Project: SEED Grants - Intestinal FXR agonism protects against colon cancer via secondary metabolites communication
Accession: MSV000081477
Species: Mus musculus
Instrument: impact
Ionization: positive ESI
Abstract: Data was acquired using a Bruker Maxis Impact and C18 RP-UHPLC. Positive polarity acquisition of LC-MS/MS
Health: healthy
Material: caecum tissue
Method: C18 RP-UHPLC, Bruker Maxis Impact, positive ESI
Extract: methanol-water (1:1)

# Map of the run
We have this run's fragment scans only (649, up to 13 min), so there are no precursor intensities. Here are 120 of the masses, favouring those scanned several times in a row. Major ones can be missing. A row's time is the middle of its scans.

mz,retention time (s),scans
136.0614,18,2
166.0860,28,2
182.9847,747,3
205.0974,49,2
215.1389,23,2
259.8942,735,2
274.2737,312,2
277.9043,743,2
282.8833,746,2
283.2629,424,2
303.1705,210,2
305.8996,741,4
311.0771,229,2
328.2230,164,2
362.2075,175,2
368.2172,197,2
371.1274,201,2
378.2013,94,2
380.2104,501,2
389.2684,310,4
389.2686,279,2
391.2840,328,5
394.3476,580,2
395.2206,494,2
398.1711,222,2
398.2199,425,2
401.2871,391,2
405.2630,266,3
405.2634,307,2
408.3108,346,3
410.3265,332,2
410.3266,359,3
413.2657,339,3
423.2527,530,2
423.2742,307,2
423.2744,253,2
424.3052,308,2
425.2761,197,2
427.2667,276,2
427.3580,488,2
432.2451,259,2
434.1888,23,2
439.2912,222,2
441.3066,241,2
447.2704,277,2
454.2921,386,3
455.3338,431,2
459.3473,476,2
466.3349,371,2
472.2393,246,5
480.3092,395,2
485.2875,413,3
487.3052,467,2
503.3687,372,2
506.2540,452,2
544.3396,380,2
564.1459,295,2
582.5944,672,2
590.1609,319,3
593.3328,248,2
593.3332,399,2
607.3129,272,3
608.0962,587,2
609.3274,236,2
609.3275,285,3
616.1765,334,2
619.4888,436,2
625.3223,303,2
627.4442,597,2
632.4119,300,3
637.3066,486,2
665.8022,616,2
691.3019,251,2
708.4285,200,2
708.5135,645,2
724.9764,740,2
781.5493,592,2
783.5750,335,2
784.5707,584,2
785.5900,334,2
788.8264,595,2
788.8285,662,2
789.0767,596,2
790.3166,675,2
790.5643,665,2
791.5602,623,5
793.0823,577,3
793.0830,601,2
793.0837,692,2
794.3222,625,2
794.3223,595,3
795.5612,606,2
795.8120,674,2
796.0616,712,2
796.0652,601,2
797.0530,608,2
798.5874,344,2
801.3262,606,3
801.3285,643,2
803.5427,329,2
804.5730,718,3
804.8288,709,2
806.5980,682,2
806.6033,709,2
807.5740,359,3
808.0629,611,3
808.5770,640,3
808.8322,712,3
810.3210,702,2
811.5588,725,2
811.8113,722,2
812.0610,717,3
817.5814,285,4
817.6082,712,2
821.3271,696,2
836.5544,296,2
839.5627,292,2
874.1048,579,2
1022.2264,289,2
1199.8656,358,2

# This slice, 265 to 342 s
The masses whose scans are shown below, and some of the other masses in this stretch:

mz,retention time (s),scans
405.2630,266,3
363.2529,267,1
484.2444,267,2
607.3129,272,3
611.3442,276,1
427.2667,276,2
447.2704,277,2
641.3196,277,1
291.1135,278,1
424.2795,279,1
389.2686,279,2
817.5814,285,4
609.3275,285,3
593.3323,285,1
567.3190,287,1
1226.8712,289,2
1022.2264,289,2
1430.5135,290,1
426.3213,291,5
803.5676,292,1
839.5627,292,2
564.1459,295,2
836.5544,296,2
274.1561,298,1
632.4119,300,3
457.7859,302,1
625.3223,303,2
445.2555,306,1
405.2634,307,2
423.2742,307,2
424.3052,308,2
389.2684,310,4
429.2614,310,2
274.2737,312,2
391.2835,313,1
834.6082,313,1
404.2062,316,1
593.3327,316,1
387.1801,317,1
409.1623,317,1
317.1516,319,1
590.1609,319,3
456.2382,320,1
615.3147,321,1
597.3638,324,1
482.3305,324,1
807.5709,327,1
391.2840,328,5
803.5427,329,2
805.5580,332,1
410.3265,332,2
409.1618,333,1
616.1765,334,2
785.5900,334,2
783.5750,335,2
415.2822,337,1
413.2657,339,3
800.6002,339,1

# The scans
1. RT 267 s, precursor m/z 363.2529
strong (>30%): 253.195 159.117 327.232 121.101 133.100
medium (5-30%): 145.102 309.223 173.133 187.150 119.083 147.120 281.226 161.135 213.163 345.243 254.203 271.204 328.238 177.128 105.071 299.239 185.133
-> Ion formula C22H35O4+; adduct and structure open. This ion alone may not settle the call.
Fragment ions: 121.101 C9H13+; 133.100 C10H13+; 145.102 C11H13+; 177.128 C12H17O+; 185.133 C14H17+; 213.163 C16H21+; 253.195 C19H25+; 254.203 C19H26+•; 271.204 C19H27O+; 281.226 C21H29+; 327.232 C22H31O2+; 345.243 C22H33O3+

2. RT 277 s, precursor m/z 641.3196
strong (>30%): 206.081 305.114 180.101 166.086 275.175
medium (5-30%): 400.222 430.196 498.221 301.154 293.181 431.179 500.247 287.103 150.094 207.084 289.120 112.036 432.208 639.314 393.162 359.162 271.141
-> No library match. No formula scored well. Low-mass fragments fit 166.086 C9H12NO2+.

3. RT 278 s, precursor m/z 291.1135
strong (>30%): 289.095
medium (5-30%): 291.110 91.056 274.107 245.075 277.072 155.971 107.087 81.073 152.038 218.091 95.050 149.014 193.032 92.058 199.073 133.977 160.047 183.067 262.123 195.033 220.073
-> Ion formula probably C18H15N2O2+. A better scan would help confirm this.

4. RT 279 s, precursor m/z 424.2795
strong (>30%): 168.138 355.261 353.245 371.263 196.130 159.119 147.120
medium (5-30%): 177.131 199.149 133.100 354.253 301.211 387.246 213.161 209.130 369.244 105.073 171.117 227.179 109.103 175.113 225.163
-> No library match. No formula scored well. Low-mass fragments fit 171.117 C13H15+, 168.138 C10H18NO+.

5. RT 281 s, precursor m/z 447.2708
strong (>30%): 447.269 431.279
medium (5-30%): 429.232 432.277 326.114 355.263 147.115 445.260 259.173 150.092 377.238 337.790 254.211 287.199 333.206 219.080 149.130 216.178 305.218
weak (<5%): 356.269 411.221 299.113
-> Ion formula probably C24H40NaO6+.

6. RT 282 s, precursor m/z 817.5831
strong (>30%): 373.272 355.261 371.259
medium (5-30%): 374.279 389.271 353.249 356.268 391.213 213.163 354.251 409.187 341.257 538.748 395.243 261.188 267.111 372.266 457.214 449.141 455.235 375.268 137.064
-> Ion formula probably C48H81O10+.

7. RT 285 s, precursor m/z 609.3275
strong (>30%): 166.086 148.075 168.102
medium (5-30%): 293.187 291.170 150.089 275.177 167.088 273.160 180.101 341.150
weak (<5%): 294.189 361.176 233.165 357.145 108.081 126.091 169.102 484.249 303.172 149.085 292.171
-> Likely formula C33H44N4O7 ([M+H]+, ion C33H45N4O7+). Likely class: Tetrapyrroles and derivatives.
Fragment ions: 108.081 C7H10N+; 148.075 C9H10NO+; 166.086 C9H12NO2+; 168.102 C9H14NO2+; 180.101 C10H14NO2+; 273.160 C16H21N2O2+; 291.170 C16H23N2O3+; 361.176 C19H25N2O5+
Structure candidates for C33H44N4O7 [M+H]+, most likely first: CCC1=C(C)C(Cc2[nH]c(Cc3[nH]c(CC4NC(=O)C(C)=C4CCO)c(C)c3CCC(=O)O)c(CCC(=O)O)c2C)NC1=O 10%; not listed 90%

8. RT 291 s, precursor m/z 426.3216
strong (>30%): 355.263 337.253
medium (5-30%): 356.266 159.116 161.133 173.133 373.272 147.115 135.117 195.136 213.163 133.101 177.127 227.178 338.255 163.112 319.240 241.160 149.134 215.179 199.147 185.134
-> Likely Muricholic acid, CC(CCC(=O)O)C1CCC2C3C(O)C(O)C4CC(O)CCC4(C)C3CCC12C (C24H40O5, [M+NH4]+). Likely class: Steroids and steroid derivatives.
Fragment ions: 133.101 C10H13+; 135.117 C10H15+; 159.116 C12H15+; 161.133 C12H17+; 163.112 C11H15O+; 173.133 C13H17+; 177.127 C12H17O+; 199.147 C15H19+; 213.163 C16H21+; 215.179 C16H23+; 227.178 C17H23+; 337.253 C24H33O+; 355.263 C24H35O2+; 373.272 C24H37O3+
Structure candidates for C24H40O5 [M+NH4]+, most likely first: Muricholic acid, CC(CCC(=O)O)C1CCC2C3C(O)C(O)C4CC(O)CCC4(C)C3CCC12C 71%; CC(CCC(=O)O)C1CCC2C3C(O)CC4CC(O)CCC4(C)C3C(O)CC12C 5%; not listed 24%

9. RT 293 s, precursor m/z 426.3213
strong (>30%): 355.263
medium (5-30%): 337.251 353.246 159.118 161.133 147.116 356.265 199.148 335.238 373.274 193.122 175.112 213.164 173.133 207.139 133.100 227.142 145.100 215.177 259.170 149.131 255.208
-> [M+NH4]+ of C24H40O5; best candidate, uncertain: Muricholic acid, CC(CCC(=O)O)C1CCC2C3C(O)C(O)C4CC(O)CCC4(C)C3CCC12C. Likely class: Steroids and steroid derivatives.
Fragment ions: 145.100 C11H13+; 147.116 C11H15+; 161.133 C12H17+; 173.133 C13H17+; 175.112 C12H15O+; 193.122 C12H17O2+; 199.148 C15H19+; 213.164 C16H21+; 227.142 C16H19O+; 337.251 C24H33O+; 355.263 C24H35O2+; 373.274 C24H37O3+
Structure candidates for C24H40O5 [M+NH4]+, most likely first: Muricholic acid, CC(CCC(=O)O)C1CCC2C3C(O)C(O)C4CC(O)CCC4(C)C3CCC12C 69%; CC(CCC(=O)O)C1CCC2C3C(O)CC4CC(O)CCC4(C)C3C(O)CC12C 5%; not listed 26%

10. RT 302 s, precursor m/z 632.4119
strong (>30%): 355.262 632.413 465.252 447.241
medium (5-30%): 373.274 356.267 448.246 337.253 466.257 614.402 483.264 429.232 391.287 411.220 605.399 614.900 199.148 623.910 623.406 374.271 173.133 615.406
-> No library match. No formula scored well. Precursor loses H2O to 614.402, HCN to 605.399.

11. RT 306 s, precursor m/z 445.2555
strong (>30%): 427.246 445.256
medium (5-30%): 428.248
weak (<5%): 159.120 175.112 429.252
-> Ion formula C24H38NaO6+; adduct and structure open. This ion alone may not settle the call.
Fragment ions: 427.246 C24H36NaO5+; 445.256 C24H38NaO6+ (precursor)

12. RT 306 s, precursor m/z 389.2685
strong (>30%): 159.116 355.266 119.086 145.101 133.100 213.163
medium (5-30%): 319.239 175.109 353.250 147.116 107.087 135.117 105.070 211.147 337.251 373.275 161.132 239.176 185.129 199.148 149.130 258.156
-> Likely formula C24H36O4 ([M+H]+, ion C24H37O4+).
Fragment ions: 105.070 C8H9+; 119.086 C9H11+; 133.100 C10H13+; 135.117 C10H15+; 145.101 C11H13+; 147.116 C11H15+; 159.116 C12H15+; 161.132 C12H17+; 199.148 C15H19+; 211.147 C16H19+; 213.163 C16H21+

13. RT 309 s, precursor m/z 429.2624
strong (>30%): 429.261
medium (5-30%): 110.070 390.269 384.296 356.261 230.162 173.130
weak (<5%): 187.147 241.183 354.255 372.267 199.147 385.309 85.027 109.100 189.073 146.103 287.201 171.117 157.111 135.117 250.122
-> Ion formula probably C26H37O5+. A better scan would help confirm this.

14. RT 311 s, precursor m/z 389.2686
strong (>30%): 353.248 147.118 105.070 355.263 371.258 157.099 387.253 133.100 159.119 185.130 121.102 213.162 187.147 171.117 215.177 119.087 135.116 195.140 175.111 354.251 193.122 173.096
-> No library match. No formula scored well. Precursor loses H2O to 371.258, 2 H2O to 353.248. Low-mass fragments fit 171.117 C13H15+, 135.116 C10H15+, 133.100 C10H13+, 105.070 C8H9+.

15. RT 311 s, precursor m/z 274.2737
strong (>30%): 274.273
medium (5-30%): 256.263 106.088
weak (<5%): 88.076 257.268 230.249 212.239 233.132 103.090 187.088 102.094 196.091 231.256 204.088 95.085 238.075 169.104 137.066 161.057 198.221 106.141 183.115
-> Likely formula C16H35NO2 ([M+H]+, ion C16H36NO2+).
Fragment ions: 88.076 C4H10NO+; 95.085 C7H11+; 198.221 C13H28N+; 256.263 C16H34NO+; 274.273 C16H36NO2+ (precursor)
Structure candidates, most likely first: Palmitic acid, CCCCCCCCCCCCCCCC(=O)O as [M+NH4]+ 12%; Lauryldiethanolamine, CCCCCCCCCCCCN(CCO)CCO as [M+H]+ 10%; not listed 78%

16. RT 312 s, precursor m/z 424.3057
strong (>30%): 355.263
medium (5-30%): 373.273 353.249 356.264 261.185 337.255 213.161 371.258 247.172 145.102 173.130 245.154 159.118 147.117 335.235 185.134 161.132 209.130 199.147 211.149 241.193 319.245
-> Ion formula C24H42NO5+; adduct and structure open. A better scan would help confirm this.

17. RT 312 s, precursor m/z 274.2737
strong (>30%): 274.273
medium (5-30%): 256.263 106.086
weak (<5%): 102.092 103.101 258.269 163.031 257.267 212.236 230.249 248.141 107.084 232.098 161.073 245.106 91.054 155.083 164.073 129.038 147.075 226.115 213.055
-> Ion formula C16H36NO2+; adduct and structure open.
Fragment ions: 102.092 C5H12NO+; 106.086 C4H12NO2+; 256.263 C16H34NO+; 274.273 C16H36NO2+ (precursor)
Structure candidates, most likely first: Palmitic acid, CCCCCCCCCCCCCCCC(=O)O as [M+NH4]+ 26%; Lauryldiethanolamine, CCCCCCCCCCCCN(CCO)CCO as [M+H]+ 5%; not listed 69%

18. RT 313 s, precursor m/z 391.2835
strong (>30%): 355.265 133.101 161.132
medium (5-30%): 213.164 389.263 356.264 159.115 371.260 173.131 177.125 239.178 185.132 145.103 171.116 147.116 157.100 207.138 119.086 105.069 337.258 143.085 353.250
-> Ion formula C24H39O4+; adduct and structure open. A better scan would help confirm this.

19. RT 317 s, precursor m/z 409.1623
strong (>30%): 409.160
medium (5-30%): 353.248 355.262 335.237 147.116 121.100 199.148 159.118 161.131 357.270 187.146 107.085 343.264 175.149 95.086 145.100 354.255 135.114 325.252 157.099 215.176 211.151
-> Ion formula probably C22H26NaO6+. A better scan would help confirm this.

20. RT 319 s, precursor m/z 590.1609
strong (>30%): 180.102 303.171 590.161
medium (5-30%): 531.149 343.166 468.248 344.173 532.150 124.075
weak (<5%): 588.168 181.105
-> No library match. Candidate ion formulas, none certain: C26H28N3O13+, score 0.25.

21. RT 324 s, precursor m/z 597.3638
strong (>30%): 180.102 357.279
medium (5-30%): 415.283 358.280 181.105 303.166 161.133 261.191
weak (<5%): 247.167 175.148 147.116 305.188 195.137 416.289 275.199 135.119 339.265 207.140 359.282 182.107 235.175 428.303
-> Ion formula probably C33H49N4O6+.
Fragment ions: 161.133 C12H17+; 175.148 C13H19+; 180.102 C10H14NO2+; 261.191 C11H25N4O3+; 303.166 C12H23N4O5+; 357.279 C24H37O2+; 415.283 C26H39O4+
Structure candidates for C33H48N4O6 [M+H]+, most likely first: Stercobilinogen, CCC1C(=O)NC(Cc2[nH]c(Cc3[nH]c(CC4NC(=O)C(C)C4CC)c(C)c3CCC(=O)O)c(CCC(=O)O)c2C)C1C 44%; not listed 56%

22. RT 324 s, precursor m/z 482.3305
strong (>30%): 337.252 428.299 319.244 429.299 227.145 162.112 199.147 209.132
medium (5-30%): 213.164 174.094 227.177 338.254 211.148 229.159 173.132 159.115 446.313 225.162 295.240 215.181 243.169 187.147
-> [M+H]+ of C27H47NO4S; best candidate, uncertain: CSCCNC(=O)CCC(C)C1CCC2C3C(O)CC4CC(O)CCC4(C)C3CC(O)C12C. Likely class: Steroids and steroid derivatives.
Fragment ions: 159.115 C12H15+; 162.112 C7H16NO3+; 173.132 C13H17+; 174.094 C8H16NOS+; 199.147 C15H19+; 209.132 C16H17+; 211.148 C16H19+; 215.181 C13H27S+; 225.162 C17H21+; 227.145 C13H23OS+; 229.159 C16H21O+; 319.244 C21H35S+; 337.252 C24H33O+; 428.299 C27H42NOS+
Structure candidates for C27H47NO4S [M+H]+, most likely first: CSCCNC(=O)CCC(C)C1CCC2C3C(O)CC4CC(O)CCC4(C)C3CC(O)C12C 50%; CSCCNC(=O)CCC(C)C1CCC2C3C(O)C(O)C4CC(O)CCC4(C)C3CCC12C 9%; not listed 41%

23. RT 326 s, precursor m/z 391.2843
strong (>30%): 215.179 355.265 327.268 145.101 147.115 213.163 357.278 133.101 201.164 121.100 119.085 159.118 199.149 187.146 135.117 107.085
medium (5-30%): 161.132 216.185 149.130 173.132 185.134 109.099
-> Likely formula C24H38O4 ([M+H]+, ion C24H39O4+).
Fragment ions: 107.085 C8H11+; 119.085 C9H11+; 133.101 C10H13+; 135.117 C10H15+; 145.101 C11H13+; 161.132 C12H17+; 173.132 C13H17+; 201.164 C15H21+; 213.163 C16H21+; 215.179 C16H23+; 327.268 C23H35O+

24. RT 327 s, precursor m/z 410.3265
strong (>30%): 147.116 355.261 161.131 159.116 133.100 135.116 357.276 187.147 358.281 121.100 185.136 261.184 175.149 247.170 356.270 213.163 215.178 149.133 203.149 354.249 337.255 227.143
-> Ion formula C24H44NO4+; adduct and structure open.

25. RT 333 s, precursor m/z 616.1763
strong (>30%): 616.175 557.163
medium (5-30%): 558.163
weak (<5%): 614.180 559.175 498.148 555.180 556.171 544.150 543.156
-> Formula only (level 4): C27H25ClF3N9O3, [M+H]+.
Fragment ions: 555.180 C26H26ClF2N8O2+; 557.163 C25H24ClF2N8O3+; 559.175 C25H26ClF2N8O3+; 616.175 C27H26ClF3N9O3+ (precursor)

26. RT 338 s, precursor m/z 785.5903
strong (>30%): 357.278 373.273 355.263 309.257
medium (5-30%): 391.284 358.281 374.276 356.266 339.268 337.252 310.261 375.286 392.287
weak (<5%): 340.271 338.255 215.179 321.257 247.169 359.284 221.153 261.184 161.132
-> Ion formula probably C48H81O8+.
Fragment ions: 309.257 C23H33+; 337.252 C24H33O+; 339.268 C24H35O+; 355.263 C24H35O2+; 357.278 C24H37O2+; 373.273 C24H37O3+; 391.284 C24H39O4+

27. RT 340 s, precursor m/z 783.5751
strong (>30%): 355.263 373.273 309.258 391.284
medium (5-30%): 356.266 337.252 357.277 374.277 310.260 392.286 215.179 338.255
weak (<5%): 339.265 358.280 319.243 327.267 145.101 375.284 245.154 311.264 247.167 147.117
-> Ion formula probably C48H79O8+. The call may need more than this one scan.
Fragment ions: 215.179 C16H23+; 309.258 C23H33+; 337.252 C24H33O+; 355.263 C24H35O2+; 357.277 C24H37O2+; 373.273 C24H37O3+; 391.284 C24H39O4+
Structure candidates for C48H78O8 [M+H]+, most likely first: CC(CCC(=O)O)C1CCC2C3C(O)CC4CC(OC(=O)CCC(C)C5CCC6C7C(O)CC8CC(O)CCC8(C)C7CC(O)C56C)CCC4(C)C3CCC12C 20%; CC(CCC(=O)OC1CCC2(C)C(C1)CC(O)C1C2CC(O)C2(C)C(C(C)CCC(=O)O)CCC12)C1CCC2C3CCC4CC(O)CCC4(C)C3CC(O)C12C 5%; CC(CCC(=O)OC1CCC2(C)C(C1)CC(O)C1C2CC(O)C2(C)C(C(C)CCC(=O)O)CCC12)C1CCC2C3C(O)CC4CC(O)CCC4(C)C3CCC12C 4%; not listed 71%

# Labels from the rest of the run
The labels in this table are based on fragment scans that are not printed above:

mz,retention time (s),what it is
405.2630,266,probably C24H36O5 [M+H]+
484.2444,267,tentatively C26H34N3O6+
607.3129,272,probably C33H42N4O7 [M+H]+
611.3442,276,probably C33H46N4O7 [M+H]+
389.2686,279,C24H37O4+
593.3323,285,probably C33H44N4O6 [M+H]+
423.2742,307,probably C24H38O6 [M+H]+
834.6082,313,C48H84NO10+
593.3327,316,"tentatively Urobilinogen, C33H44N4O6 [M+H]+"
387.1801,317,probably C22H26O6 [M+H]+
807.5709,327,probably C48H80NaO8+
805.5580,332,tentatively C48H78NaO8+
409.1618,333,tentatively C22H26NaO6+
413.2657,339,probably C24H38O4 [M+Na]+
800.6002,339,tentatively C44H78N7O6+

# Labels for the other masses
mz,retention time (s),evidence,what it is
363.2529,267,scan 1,probably C22H35O4+
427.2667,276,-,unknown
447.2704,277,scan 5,tentatively C24H40NaO6+
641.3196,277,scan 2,unknown
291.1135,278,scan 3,tentatively C18H15N2O2+
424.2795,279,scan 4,unknown
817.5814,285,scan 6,tentatively C48H81O10+
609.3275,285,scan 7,probably C33H44N4O7 [M+H]+
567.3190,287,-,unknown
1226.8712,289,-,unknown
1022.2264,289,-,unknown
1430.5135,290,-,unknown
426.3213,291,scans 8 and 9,"likely Muricholic acid, C24H40O5 [M+NH4]+"
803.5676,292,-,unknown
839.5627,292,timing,probably [2M+Na]+ of the molecule that gives 426.3213 (likely Muricholic acid)
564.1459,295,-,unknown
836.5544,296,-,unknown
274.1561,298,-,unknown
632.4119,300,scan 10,unknown
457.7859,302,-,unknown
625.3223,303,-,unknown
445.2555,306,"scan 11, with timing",probably [M+Na]+ of the molecule that gives 423.2742 (C24H38O6)
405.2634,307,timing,probably [M+H-H2O]+ of the molecule that gives 423.2742 (C24H38O6)
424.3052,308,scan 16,probably C24H42NO5+
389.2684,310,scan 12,probably C24H36O4 [M+H]+
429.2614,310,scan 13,tentatively C26H37O5+
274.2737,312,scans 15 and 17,probably C16H35NO2 [M+H]+
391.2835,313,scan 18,probably C24H39O4+
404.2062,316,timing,probably [M+NH4]+ of the molecule that gives 387.1801 (C22H26O6)
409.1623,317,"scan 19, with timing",probably [M+Na]+ of the molecule that gives 387.1801 (C22H26O6)
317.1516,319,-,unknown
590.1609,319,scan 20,unknown
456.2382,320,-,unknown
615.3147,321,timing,probably [M+Na]+ of the molecule that gives 593.3327 (tentatively Urobilinogen)
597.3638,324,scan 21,tentatively C33H49N4O6+
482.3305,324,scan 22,"tentatively CSCCNC(=O)CCC(C)C1CCC2C3C(O)CC4CC(O)CCC4(C)C3CC(O)C12C, C27H47NO4S [M+H]+"
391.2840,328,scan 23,probably C24H38O4 [M+H]+
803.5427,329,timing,probably [2M+Na]+ of the molecule that gives 391.2840 (C24H38O4)
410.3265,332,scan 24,probably C24H44NO4+
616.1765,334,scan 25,probably C27H25ClF3N9O3 [M+H]+
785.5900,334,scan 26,tentatively C48H81O8+
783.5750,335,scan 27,tentatively C48H79O8+
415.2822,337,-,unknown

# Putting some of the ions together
- At 291 s, 2 masses probably come from one molecule, likely Muricholic acid (C24H40O5): 426.3213 [M+NH4]+ and 839.5627 [2M+Na]+.
- At 307 s, 3 masses probably come from one molecule, C24H38O6: 423.2742 [M+H]+, 445.2555 [M+Na]+ and 405.2634 [M+H-H2O]+.
- At 316 s, 2 masses probably come from one molecule, tentatively Urobilinogen (C33H44N4O6): 593.3327 [M+H]+ and 615.3147 [M+Na]+.
- At 317 s, 3 masses probably come from one molecule, C22H26O6: 387.1801 [M+H]+, 409.1623 [M+Na]+ and 404.2062 [M+NH4]+.
- At 328 s, 2 masses probably come from one molecule, C24H38O4: 391.2840 [M+H]+ and 803.5427 [2M+Na]+.